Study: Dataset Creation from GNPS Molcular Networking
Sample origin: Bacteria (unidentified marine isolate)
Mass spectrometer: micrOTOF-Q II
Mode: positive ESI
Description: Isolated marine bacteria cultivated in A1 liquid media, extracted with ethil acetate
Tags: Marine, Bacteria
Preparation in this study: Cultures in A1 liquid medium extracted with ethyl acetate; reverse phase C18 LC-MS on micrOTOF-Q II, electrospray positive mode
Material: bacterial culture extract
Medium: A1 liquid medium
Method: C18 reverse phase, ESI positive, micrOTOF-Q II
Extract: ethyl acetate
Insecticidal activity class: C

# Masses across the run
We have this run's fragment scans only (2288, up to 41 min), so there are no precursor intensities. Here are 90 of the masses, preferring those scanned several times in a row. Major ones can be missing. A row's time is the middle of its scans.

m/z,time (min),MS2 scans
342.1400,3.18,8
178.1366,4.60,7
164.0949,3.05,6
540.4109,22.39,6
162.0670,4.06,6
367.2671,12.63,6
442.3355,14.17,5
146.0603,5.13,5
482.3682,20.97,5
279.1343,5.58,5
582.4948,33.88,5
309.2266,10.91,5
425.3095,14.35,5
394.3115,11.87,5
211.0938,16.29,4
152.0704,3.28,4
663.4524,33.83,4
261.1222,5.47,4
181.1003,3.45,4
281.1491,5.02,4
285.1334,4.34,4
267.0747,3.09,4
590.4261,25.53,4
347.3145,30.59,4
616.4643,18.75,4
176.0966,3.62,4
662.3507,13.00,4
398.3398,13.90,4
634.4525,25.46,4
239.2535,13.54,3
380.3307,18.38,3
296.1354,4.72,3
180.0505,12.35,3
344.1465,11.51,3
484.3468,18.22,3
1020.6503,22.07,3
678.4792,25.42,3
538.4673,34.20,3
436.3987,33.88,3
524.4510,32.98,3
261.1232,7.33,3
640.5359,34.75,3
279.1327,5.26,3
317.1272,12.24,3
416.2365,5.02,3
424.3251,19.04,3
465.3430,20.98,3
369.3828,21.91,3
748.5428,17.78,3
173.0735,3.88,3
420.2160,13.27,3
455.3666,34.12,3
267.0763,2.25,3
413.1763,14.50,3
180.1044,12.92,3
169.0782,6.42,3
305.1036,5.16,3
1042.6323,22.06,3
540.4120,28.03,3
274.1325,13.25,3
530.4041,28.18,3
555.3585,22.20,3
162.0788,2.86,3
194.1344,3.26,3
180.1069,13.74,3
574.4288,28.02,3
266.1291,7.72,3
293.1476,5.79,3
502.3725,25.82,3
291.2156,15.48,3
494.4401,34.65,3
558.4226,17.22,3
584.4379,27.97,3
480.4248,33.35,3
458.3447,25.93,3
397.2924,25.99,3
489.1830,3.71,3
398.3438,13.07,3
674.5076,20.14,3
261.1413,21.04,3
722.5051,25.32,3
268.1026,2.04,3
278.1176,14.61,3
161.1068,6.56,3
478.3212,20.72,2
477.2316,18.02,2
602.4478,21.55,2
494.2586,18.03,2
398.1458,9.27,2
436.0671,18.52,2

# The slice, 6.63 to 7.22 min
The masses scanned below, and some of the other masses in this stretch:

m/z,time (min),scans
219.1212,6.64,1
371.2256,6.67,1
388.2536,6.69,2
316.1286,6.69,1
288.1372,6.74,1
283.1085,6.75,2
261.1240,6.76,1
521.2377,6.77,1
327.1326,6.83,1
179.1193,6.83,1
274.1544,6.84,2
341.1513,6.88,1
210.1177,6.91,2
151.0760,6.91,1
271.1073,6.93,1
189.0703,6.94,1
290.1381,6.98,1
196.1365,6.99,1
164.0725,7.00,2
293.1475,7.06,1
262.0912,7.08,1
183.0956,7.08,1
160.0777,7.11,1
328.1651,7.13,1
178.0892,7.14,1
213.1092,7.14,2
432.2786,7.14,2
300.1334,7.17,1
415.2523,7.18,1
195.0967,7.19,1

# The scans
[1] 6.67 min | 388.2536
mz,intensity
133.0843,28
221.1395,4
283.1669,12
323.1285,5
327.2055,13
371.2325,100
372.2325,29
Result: Composition C16H38NO9+; not identified further. A better scan would help confirm this.

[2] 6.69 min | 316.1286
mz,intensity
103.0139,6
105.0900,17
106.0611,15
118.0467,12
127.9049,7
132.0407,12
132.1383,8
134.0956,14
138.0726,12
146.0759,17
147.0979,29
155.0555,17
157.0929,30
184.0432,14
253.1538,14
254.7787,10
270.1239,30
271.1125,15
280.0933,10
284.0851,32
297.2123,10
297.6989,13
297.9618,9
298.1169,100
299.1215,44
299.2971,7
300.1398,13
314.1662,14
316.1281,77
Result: Composition C16H18N3O4+; not identified further. A better scan would help confirm this.

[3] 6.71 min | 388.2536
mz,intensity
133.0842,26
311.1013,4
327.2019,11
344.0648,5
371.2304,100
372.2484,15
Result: Composition C16H38NO9+; not identified further. A better scan would help confirm this.

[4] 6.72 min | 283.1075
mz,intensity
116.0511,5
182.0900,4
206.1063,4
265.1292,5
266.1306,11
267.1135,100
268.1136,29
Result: Tentative composition C14H16N2NaO3+. Another ion of the same compound would help confirm this. Much of the strong signal is not assigned to this ion.

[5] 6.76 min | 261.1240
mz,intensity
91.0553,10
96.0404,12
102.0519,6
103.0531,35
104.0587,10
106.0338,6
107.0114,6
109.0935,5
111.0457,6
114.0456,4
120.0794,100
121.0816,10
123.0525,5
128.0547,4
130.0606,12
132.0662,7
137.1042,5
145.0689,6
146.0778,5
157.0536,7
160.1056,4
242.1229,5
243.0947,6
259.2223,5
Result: Likely formula C14H16N2O3 ([M+H]+, ion C14H17N2O3+). Estimated probability 0.87. Class: Carboxylic acids and derivatives.
Assigned peaks: 91.0553 = C7H7+; 103.0531 = C8H7+; 120.0794 = C8H10N+; 132.0662 = C5H10NO3+

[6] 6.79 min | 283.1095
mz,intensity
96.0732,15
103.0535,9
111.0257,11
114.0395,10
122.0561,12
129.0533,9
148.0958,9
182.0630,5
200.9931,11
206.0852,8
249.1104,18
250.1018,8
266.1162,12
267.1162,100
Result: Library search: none. Tentative formulas, best first: C14H20O4P+ 0.34. Fragments with one fitting formula: 148.0958 C6H14NO3+.

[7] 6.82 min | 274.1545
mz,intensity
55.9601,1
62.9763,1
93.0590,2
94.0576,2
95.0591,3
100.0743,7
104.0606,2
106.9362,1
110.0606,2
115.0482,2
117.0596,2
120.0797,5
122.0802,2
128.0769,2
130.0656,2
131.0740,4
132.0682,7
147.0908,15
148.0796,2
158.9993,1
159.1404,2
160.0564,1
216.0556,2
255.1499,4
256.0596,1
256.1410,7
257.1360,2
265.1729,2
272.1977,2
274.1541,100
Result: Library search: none. Tentative formulas, best first: C15H20N3O2+ 0.91. If right, neutral C15H19N3O2, [M+H]+. Under C15H20N3O2+: fragment formulas: 256.1410 C15H18N3O+, 147.0908 C9H11N2+, 130.0656 C9H8N+, 120.0797 C8H10N+, 115.0482 C4H7N2O2+, 110.0606 C6H8NO+, 100.0743 C5H10NO+, 95.0591 C5H7N2+. Precursor loses H2O to 256.1410.

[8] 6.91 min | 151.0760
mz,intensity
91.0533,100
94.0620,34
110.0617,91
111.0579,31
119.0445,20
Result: Likely formula C9H10O2 ([M+H]+, ion C9H11O2+). Much of the strong signal is not assigned to this ion.

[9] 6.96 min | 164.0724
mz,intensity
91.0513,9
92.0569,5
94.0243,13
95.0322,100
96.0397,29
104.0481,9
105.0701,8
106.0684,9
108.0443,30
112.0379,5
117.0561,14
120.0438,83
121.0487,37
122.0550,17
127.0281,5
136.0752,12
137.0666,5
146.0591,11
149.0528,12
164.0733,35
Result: Likely formula C9H9NO2 ([M+H]+, ion C9H10NO2+). Much of the strong signal is not assigned to this ion.

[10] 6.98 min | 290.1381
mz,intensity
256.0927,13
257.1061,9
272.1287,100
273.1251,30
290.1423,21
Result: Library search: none. Tentative formulas, best first: C16H20NO4+ 0.93. If right, neutral C16H19NO4, [M+H]+. Under C16H20NO4+: peaks explained: 272.1287 C16H18NO3+, 256.0927 C15H14NO3+.

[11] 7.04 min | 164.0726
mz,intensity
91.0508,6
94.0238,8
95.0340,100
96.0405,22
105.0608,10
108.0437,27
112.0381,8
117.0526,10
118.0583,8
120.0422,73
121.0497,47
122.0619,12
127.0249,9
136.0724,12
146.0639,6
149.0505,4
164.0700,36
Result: Likely formula C9H9NO2 ([M+H]+, ion C9H10NO2+).

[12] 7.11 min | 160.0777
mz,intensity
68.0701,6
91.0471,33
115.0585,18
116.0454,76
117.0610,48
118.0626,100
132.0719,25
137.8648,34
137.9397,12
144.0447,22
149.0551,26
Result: Tentative composition C10H10NO+. A better scan would help confirm this. Much of the strong signal is not assigned to this ion.

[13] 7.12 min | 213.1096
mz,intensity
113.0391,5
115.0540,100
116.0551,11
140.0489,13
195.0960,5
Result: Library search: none. Tentative formulas, best first: C9H18NaO4+ 0.13.

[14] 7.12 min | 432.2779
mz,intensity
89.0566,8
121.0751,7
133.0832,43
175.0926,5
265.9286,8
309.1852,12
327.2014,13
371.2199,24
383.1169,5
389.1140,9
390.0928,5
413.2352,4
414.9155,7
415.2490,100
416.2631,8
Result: Tentatively Nonaethylene glycol, OCCOCCOCCOCCOCCOCCOCCOCCOCCO or a related isomer (C18H38O10, [M+NH4]+). A better scan would help confirm this. Estimated probability 0.60.
Candidates for C18H38O10 [M+NH4]+, with the chance of each: Nonaethylene glycol, OCCOCCOCCOCCOCCOCCOCCOCCOCCO: 0.41; none of these: 0.59
Assigned peaks: 327.2014 = C14H31O8+; 415.2490 = C18H39O10+

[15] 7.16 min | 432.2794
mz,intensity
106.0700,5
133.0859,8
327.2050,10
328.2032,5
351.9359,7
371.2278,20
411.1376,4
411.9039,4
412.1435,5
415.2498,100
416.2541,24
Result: Tentatively Nonaethylene glycol, OCCOCCOCCOCCOCCOCCOCCOCCOCCO (C18H38O10, [M+NH4]+). A better scan would help confirm this. Estimated probability 0.60.
Candidates for C18H38O10 [M+NH4]+, with the chance of each: Nonaethylene glycol, OCCOCCOCCOCCOCCOCCOCCOCCOCCO: 0.60; none of these: 0.40
Assigned peaks: 133.0859 = C6H13O3+; 371.2278 = C16H35O9+; 415.2498 = C18H39O10+

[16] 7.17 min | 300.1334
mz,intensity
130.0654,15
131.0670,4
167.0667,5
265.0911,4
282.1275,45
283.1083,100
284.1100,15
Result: Likely formula C16H17N3O3 ([M+H]+, ion C16H18N3O3+). A better scan would help confirm this. Estimated probability 0.89.
Candidates for C16H17N3O3 [M+H]+, with the chance of each: O=C1C2CC3(O)c4ccccc4NC3N2C(=O)C2CCCN12: 0.44; none of these: 0.56
Assigned peaks: 130.0654 = C9H8N+; 283.1083 = C16H15N2O3+

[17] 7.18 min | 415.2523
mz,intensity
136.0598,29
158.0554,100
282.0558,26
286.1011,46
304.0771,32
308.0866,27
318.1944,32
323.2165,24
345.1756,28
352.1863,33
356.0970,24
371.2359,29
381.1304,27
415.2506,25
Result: Comes out with scan 14, and together they fit one molecule, C18H38O10, as [M+NH4]+ there and [M+H]+ here. The ion is then C18H39O10+.

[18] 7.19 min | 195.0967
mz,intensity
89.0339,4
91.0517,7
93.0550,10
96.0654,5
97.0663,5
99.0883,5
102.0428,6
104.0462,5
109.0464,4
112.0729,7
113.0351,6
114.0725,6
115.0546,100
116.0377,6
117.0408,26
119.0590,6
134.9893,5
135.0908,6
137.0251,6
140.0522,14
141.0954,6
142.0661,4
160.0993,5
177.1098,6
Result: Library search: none. Tentative formulas, best first: C10H15N2S+ 0.09.

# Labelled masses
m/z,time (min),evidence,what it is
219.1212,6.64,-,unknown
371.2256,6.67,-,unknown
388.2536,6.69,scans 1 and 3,probably C16H38NO9+
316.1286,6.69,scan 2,probably C16H18N3O4+
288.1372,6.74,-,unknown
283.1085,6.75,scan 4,tentatively C14H16N2NaO3+ (the spectrum may be mixed)
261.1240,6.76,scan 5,probably C14H16N2O3 [M+H]+
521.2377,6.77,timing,probably [2M+H]+ of the molecule that gives 261.1240 (C14H16N2O3)
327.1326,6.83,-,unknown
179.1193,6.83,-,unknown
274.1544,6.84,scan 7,unknown
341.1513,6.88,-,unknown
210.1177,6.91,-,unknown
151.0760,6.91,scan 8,probably C9H10O2 [M+H]+ (the spectrum may be mixed)
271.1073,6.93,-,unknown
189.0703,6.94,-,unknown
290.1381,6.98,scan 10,unknown
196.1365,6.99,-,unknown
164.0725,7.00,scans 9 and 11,probably C9H9NO2 [M+H]+ (the spectrum may be mixed)
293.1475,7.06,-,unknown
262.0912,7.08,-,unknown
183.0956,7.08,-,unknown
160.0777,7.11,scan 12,tentatively C10H10NO+ (the spectrum may be mixed)
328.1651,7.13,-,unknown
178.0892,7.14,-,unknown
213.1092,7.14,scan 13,unknown
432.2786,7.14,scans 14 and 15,"tentatively Nonaethylene glycol or an isomer, C18H38O10 [M+NH4]+, usually a lab contaminant"
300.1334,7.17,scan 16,probably C16H17N3O3 [M+H]+
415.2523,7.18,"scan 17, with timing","probably [M+H]+ of the molecule that gives 432.2786 (tentatively Nonaethylene glycol or an isomer), usually a lab contaminant"
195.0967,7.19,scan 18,unknown

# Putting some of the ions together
- At 6.76 min, 2 masses probably come from one molecule, C14H16N2O3: 261.1240 [M+H]+ and 521.2377 [2M+H]+.
- At 7.14 min, 2 masses probably come from one molecule, tentatively Nonaethylene glycol or an isomer (C18H38O10), usually a lab contaminant: 432.2786 [M+NH4]+ and 415.2523 [M+H]+.